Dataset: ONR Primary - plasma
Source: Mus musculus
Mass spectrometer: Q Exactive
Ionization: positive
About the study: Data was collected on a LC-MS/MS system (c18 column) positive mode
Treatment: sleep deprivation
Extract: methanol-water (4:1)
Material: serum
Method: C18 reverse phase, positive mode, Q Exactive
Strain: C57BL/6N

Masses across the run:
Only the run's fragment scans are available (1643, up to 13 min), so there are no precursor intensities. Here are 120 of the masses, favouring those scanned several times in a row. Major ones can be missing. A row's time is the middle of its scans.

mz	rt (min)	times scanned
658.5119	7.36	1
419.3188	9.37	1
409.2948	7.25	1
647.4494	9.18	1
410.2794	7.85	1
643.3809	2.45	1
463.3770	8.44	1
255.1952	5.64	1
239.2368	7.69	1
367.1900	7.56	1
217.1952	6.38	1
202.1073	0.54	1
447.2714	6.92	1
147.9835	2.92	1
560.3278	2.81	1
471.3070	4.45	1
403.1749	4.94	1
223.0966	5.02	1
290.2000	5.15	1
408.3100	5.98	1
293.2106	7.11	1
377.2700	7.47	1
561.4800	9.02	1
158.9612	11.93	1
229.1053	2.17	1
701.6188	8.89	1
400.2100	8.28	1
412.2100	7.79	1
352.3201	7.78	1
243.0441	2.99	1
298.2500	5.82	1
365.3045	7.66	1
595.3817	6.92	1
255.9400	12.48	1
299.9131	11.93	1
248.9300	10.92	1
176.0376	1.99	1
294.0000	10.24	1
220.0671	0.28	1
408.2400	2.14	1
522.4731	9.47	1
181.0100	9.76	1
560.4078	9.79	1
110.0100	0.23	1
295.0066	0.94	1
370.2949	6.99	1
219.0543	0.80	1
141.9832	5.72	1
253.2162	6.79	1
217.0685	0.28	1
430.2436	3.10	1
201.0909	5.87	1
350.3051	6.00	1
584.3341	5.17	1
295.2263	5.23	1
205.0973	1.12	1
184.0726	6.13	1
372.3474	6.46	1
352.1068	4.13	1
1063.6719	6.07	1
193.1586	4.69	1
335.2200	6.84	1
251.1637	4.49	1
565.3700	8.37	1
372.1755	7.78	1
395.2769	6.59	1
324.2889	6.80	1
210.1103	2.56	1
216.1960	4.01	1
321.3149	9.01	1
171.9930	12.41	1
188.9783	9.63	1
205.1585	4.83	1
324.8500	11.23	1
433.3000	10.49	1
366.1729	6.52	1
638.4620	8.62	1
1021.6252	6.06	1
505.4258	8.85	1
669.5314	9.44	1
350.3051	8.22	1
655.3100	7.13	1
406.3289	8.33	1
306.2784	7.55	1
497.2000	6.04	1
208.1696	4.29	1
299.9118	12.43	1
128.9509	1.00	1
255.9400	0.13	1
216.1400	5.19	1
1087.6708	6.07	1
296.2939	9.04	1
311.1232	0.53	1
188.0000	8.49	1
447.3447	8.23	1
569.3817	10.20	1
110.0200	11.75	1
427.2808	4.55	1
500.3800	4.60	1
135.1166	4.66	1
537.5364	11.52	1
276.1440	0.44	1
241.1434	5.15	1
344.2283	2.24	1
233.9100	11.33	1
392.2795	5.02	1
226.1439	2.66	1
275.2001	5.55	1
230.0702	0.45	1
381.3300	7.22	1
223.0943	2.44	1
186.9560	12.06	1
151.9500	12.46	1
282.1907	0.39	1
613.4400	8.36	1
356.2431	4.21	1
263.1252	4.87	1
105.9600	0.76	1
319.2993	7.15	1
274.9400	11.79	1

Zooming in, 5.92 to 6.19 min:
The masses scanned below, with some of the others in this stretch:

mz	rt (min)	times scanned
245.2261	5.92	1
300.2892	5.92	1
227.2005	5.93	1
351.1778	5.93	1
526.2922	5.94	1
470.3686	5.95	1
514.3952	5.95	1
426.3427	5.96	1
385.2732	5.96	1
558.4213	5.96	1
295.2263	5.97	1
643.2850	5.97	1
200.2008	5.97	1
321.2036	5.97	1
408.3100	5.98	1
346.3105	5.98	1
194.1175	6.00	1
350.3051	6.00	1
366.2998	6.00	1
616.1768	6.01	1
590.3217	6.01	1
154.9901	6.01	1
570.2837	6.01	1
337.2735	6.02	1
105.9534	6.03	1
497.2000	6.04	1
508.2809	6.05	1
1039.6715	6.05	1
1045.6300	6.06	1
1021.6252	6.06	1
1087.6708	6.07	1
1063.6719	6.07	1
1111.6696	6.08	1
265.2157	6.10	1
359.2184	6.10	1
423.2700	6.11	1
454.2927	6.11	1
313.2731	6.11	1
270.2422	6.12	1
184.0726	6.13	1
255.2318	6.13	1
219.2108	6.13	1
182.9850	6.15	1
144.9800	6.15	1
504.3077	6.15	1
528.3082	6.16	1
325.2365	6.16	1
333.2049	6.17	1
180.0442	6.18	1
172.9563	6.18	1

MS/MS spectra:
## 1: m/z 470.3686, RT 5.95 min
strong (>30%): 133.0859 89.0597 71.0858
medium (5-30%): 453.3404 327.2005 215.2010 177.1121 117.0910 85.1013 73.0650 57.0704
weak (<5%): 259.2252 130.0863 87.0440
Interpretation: Tentatively CCCCCCCCCOCCOCCOCCOCCOCCOCCOCCO or a related isomer (C23H48O8, [M+NH4]+).
Chance of each structure for C23H48O8 [M+NH4]+: 0.41 CCCCCCCCCOCCOCCOCCOCCOCCOCCOCCO | 0.03 CCC(C)CCCCCOCCOCCOCCOCCOCCOCCOCCO (in silico) | 0.03 CC(C)CCCCCCOCCOCCOCCOCCOCCOCCOCCO (in silico) | 0.53 none of these
Annotated peaks: 57.0704 C4H9+ | 71.0858 C5H11+ | 73.0650 C4H9O+ | 85.1013 C6H13+ | 89.0597 C4H9O2+ | 117.0910 C6H13O2+ | 133.0859 C6H13O3+ | 177.1121 C8H17O4+ | 215.2010 C13H27O2+ | 327.2005 C14H31O8+ | 453.3404 C23H49O8+ (loss of NH3)

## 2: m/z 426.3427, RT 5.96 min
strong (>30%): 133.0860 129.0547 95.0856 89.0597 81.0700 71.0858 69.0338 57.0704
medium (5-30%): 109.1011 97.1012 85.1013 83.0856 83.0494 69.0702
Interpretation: Tentatively CCCCCCCCCOCCOCCOCCOCCOCCOCCO or a related isomer (C21H44O7, [M+NH4]+). Likely class: Organooxygen compounds.
Chance of each structure for C21H44O7 [M+NH4]+: 0.41 CCCCCCCCCOCCOCCOCCOCCOCCOCCO | 0.03 CCC(C)CCCCCOCCOCCOCCOCCOCCOCCO (in silico) | 0.56 none of these
Annotated peaks: 57.0704 C4H9+ | 69.0338 C4H5O+ | 69.0702 C5H9+ | 71.0858 C5H11+ | 81.0700 C6H9+ | 83.0494 C5H7O+ | 83.0856 C6H11+ | 85.1013 C6H13+ | 89.0597 C4H9O2+ | 95.0856 C7H11+ | 97.1012 C7H13+ | 109.1011 C8H13+ | 129.0547 C6H9O3+ | 133.0860 C6H13O3+

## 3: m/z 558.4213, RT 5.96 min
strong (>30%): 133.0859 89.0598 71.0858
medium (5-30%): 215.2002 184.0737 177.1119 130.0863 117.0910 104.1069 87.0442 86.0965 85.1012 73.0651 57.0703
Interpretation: Composition C27H60NO10+; not identified further.
Annotated peaks: 57.0703 C4H9+ | 71.0858 C5H11+ | 73.0651 C4H9O+ | 85.1012 C6H13+ | 87.0442 C4H7O2+ | 89.0598 C4H9O2+ | 117.0910 C6H13O2+ | 133.0859 C6H13O3+ | 177.1119 C8H17O4+ | 215.2002 C13H27O2+

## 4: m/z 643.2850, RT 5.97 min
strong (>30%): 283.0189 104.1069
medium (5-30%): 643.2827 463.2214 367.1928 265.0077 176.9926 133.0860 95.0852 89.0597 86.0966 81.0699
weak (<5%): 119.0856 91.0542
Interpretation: Mass differences fit C6H12O6 to 463.2214. By mass alone: 133.0860 C6H13O3+, 104.1069 C5H14NO+, 95.0852 C7H11+, 89.0597 C4H9O2+, 86.0966 C5H12N+, 81.0699 C6H9+.

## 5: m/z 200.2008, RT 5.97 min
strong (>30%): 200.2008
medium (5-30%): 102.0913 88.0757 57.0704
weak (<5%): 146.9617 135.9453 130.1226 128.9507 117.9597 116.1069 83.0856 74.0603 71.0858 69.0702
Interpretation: Tentatively Dodecanamide, CCCCCCCCCCCC(N)=O or a related isomer (C12H25NO, [M+H]+).
Annotated peaks: 57.0704 C4H9+ | 69.0702 C5H9+ | 71.0858 C5H11+ | 74.0603 C3H8NO+ | 83.0856 C6H11+ | 88.0757 C4H10NO+ | 102.0913 C5H12NO+ (loss of C7H14) | 116.1069 C6H14NO+ (loss of C6H12) | 130.1226 C7H16NO+ (loss of C5H10) | 200.2008 C12H26NO+ precursor

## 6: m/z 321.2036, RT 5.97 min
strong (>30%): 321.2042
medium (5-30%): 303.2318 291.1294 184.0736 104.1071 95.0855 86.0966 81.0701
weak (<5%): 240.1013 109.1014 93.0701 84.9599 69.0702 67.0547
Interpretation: By mass alone: 109.1014 C8H13+, 104.1071 C5H14NO+, 95.0855 C7H11+, 93.0701 C7H9+, 86.0966 C5H12N+, 81.0701 C6H9+, 69.0702 C5H9+, 67.0547 C5H7+.

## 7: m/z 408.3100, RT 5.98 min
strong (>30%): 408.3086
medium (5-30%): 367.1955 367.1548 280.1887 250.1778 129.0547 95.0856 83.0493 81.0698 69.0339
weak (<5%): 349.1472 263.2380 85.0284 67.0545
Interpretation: By mass alone: 129.0547 C6H9O3+, 95.0856 C7H11+, 85.0284 C4H5O2+, 83.0493 C5H7O+, 81.0698 C6H9+, 69.0339 C4H5O+, 67.0545 C5H7+.

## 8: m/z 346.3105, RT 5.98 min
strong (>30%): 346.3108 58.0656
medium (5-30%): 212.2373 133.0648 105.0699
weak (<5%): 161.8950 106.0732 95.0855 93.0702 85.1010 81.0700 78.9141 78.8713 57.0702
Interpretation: Likely formula C23H40NO ([M]+, ion C23H40NO+).
Chance of each structure for C23H40NO [M]+: 0.20 CCCCCCCCCCCC[N+](C)(C)Cc1ccc(C(C)=O)cc1 (in silico) | 0.03 dodecyl-dimethyl-[(2R)-1-oxo-1-phenylpropan-2-yl]azanium, CCCCCCCCCCCC[N+](C)(C)C(C)C(=O)c1ccccc1 | 0.77 none of these
Annotated peaks: 57.0702 C4H9+ | 58.0656 C3H8N+ | 81.0700 C6H9+ | 95.0855 C7H11+ | 105.0699 C8H9+ | 133.0648 C9H9O+ | 212.2373 C14H30N+ | 346.3108 C23H40NO+ precursor

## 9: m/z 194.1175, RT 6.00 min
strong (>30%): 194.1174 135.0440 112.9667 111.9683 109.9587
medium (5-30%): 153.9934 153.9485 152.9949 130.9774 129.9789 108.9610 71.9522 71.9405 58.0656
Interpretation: Composition C11H16NO2+; not identified further. A better scan would help confirm this. Much of the strong signal is not assigned to this ion.

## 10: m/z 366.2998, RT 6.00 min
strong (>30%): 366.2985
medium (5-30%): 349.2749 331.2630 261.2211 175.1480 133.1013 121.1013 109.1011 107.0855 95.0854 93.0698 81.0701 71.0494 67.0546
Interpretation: Composition C22H40NO3+; not identified further.
Annotated peaks: 67.0546 C5H7+ | 71.0494 C4H7O+ | 81.0701 C6H9+ | 93.0698 C7H9+ | 95.0854 C7H11+ | 107.0855 C8H11+ | 109.1011 C8H13+ | 121.1013 C9H13+ | 133.1013 C10H13+ | 175.1480 C13H19+ | 261.2211 C18H29O+ | 331.2630 C22H35O2+ (loss of H2O + NH3) | 349.2749 C22H37O3+ (loss of NH3) | 366.2985 C22H40NO3+ precursor

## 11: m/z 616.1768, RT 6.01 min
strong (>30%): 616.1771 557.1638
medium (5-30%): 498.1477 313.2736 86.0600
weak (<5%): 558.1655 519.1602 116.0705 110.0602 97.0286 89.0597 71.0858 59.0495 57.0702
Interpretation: By mass alone: 86.0600 C4H8NO+, 71.0858 C5H11+.

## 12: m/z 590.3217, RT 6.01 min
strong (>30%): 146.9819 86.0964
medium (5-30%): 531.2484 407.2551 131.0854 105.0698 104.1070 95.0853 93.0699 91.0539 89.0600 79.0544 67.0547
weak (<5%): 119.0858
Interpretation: A weak lead: LPC 22:6, C30H50NO7P, [M+Na]+.
Annotated peaks: 67.0547 C5H7+ | 79.0544 C6H7+ | 86.0964 C5H12N+ | 91.0539 C7H7+ | 93.0699 C7H9+ | 95.0853 C7H11+ | 104.1070 C5H14NO+ | 105.0698 C8H9+ | 119.0858 C9H11+ | 131.0854 C10H11+ | 146.9819 C2H5NaO4P+ | 531.2484 C27H41NaO7P+ (loss of C3H9N)

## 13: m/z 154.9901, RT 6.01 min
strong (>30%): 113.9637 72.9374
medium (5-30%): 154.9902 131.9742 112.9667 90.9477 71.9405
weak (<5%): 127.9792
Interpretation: Likely inorganic or metal-containing ion.

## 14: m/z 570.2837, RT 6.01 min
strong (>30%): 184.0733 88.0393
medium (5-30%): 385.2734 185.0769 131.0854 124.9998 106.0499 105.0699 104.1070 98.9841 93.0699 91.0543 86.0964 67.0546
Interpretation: A weak lead: LPS 22:6, C28H44NO9P, [M+H]+.
Annotated peaks: 67.0546 C5H7+ | 86.0964 C5H12N+ | 88.0393 C3H6NO2+ | 91.0543 C7H7+ | 93.0699 C7H9+ | 98.9841 H4O4P+ | 104.1070 C5H14NO+ | 105.0699 C8H9+ | 106.0499 C3H8NO3+ | 124.9998 C2H6O4P+ | 131.0854 C10H11+ | 184.0733 C5H15NO4P+ | 385.2734 C25H37O3+

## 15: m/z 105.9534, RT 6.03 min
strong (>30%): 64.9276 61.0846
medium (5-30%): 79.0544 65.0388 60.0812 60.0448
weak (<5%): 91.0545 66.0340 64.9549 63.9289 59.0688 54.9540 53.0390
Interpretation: No annotation.

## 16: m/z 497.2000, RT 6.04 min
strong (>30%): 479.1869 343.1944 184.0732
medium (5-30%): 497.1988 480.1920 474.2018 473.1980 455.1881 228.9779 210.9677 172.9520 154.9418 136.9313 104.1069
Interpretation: Mass differences fit C2H2O to 455.1881. By mass alone: 104.1069 C5H14NO+.

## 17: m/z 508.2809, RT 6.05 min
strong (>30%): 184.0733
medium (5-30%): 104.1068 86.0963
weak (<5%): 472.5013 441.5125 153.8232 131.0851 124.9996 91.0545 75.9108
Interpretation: By mass alone: 104.1068 C5H14NO+, 86.0963 C5H12N+.

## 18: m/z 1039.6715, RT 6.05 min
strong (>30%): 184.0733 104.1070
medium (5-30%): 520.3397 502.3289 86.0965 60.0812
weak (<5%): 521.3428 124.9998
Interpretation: Tentative composition C52H101N2O14P2+. Likely class: Glycerophospholipids.
Annotated peaks: 60.0812 C3H10N+ | 86.0965 C5H12N+ | 104.1070 C5H14NO+ | 124.9998 C2H6O4P+ | 184.0733 C5H15NO4P+ | 502.3289 C26H49NO6P+

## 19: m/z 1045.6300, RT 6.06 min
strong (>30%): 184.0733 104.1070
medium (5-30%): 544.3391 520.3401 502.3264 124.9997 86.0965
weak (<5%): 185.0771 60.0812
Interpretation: By mass alone: 104.1070 C5H14NO+, 86.0965 C5H12N+.

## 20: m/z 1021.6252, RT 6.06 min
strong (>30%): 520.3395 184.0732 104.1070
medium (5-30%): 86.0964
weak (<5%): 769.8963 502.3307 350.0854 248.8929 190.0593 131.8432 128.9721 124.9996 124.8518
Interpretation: By mass alone: 104.1070 C5H14NO+, 86.0964 C5H12N+.

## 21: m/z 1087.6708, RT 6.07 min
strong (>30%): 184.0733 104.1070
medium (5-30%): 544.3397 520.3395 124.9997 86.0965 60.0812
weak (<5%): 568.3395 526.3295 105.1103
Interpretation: Tentative composition C56H101N2O14P2+.
Annotated peaks: 60.0812 C3H10N+ | 86.0965 C5H12N+ | 104.1070 C5H14NO+ | 124.9997 C2H6O4P+ | 184.0733 C5H15NO4P+

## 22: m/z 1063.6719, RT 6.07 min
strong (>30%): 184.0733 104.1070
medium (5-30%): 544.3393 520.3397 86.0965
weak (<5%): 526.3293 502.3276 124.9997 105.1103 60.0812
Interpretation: By mass alone: 104.1070 C5H14NO+, 86.0965 C5H12N+.

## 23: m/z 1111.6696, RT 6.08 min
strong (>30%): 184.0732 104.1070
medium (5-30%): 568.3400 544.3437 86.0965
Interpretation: By mass alone: 104.1070 C5H14NO+, 86.0965 C5H12N+.

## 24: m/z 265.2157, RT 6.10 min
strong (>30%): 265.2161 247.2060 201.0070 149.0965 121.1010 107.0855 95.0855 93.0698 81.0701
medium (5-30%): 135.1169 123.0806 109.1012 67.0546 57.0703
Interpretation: Likely formula C17H30O3 ([M+H-H2O]+, ion C17H29O2+). A better scan would help confirm this.
Annotated peaks: 57.0703 C4H9+ | 67.0546 C5H7+ | 81.0701 C6H9+ | 93.0698 C7H9+ | 95.0855 C7H11+ | 107.0855 C8H11+ | 109.1012 C8H13+ | 121.1010 C9H13+ | 123.0806 C8H11O+ | 135.1169 C10H15+ | 149.0965 C10H13O+ | 247.2060 C17H27O+ (loss of H2O) | 265.2161 C17H29O2+ precursor

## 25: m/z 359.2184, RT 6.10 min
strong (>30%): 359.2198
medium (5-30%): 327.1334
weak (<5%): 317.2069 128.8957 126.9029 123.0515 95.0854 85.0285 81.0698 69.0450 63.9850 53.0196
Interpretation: Composition C20H32NaO4+; not identified further. A better scan would help confirm this.

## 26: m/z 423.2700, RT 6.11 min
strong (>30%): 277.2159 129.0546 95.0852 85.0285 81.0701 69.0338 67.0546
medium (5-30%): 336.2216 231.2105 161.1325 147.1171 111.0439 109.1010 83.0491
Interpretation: By mass alone: 161.1325 C12H17+, 147.1171 C11H15+, 129.0546 C6H9O3+, 111.0439 C6H7O2+, 109.1010 C8H13+, 95.0852 C7H11+, 85.0285 C4H5O2+, 83.0491 C5H7O+, 81.0701 C6H9+, 69.0338 C4H5O+, 67.0546 C5H7+. Candidate ion formulas, none certain: C19H39N2O8+ 0.47.

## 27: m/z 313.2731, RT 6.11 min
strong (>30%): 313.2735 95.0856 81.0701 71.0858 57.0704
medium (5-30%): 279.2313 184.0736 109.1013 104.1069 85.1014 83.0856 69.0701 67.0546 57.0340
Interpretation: By mass alone: 109.1013 C8H13+, 104.1069 C5H14NO+, 95.0856 C7H11+, 85.1014 C6H13+, 83.0856 C6H11+, 81.0701 C6H9+, 71.0858 C5H11+, 69.0701 C5H9+, 67.0546 C5H7+, 57.0704 C4H9+, 57.0340 C3H5O+.

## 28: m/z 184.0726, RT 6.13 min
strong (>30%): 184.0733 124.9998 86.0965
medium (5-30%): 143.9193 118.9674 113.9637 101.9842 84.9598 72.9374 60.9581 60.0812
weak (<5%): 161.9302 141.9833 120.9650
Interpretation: Likely Phosphocholine, C[N+](C)(C)CCOP(=O)([O-])O (C5H15NO4P, [M]+).
Chance of each structure for C5H14NO4P [M]+: 0.84 Phosphocholine, C[N+](C)(C)CCOP(=O)([O-])O | 0.16 none of these
Annotated peaks: 60.0812 C3H10N+ protonated trimethylamine | 86.0965 C5H12N+ (loss of H3PO4) | 124.9998 C2H6O4P+ (loss of C3H9N) | 184.0733 C5H15NO4P+ precursor

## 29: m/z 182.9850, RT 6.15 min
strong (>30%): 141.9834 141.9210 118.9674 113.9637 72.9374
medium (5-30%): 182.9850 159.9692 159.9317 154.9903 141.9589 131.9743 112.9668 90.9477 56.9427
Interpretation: Likely inorganic or metal-containing ion.

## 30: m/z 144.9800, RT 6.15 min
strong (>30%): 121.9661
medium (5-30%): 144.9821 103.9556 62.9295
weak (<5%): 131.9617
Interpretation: Likely inorganic or metal-containing ion. A better scan would help confirm this.

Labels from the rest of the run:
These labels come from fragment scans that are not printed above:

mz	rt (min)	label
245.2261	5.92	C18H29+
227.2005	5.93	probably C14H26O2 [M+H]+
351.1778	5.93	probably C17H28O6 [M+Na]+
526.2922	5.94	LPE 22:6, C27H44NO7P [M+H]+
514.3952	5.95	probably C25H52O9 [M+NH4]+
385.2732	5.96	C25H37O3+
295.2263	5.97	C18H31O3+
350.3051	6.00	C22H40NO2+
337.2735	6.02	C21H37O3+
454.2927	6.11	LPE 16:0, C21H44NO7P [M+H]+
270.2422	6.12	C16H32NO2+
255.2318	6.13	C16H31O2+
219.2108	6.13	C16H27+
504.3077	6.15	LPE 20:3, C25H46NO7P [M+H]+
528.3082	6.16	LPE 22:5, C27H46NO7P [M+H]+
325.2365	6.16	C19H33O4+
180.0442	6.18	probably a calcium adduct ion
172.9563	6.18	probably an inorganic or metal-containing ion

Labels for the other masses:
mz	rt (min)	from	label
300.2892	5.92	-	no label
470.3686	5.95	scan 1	tentatively CCCCCCCCCOCCOCCOCCOCCOCCOCCOCCO or an isomer, C23H48O8 [M+NH4]+, usually a lab contaminant
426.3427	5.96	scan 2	tentatively CCCCCCCCCOCCOCCOCCOCCOCCOCCO or an isomer, C21H44O7 [M+NH4]+, usually a lab contaminant
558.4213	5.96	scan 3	C27H60NO10+
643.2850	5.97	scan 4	no label
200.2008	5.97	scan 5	tentatively Dodecanamide or an isomer, C12H25NO [M+H]+, usually a lab contaminant
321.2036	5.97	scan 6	no label
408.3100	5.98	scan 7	no label
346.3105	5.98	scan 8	probably C23H40NO [M]+
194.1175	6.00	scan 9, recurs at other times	probably C11H16NO2+ (the spectrum may be mixed) (perhaps background, or a peak's tail)
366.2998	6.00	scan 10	C22H40NO3+
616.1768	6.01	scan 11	no label
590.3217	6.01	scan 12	tentatively LPC 22:6, C30H50NO7P [M+Na]+
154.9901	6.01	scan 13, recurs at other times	probably an inorganic or metal-containing ion (perhaps background, or a peak's tail)
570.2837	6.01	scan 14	tentatively LPS 22:6, C28H44NO9P [M+H]+
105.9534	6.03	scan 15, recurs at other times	no label (perhaps background, or a peak's tail)
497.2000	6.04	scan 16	no label
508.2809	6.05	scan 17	no label
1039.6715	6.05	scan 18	tentatively C52H101N2O14P2+
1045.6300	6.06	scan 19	no label
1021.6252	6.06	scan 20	no label
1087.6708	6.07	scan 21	tentatively C56H101N2O14P2+
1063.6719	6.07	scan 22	no label
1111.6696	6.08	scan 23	no label
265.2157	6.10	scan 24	probably C17H30O3 [M+H-H2O]+
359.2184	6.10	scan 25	probably C20H32NaO4+
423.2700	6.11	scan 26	no label
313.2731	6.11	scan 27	no label
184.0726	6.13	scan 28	likely Phosphocholine, C5H15NO4P [M]+
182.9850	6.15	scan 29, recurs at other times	probably an inorganic or metal-containing ion (perhaps background, or a peak's tail)
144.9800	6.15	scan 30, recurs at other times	probably an inorganic or metal-containing ion (perhaps background, or a peak's tail)
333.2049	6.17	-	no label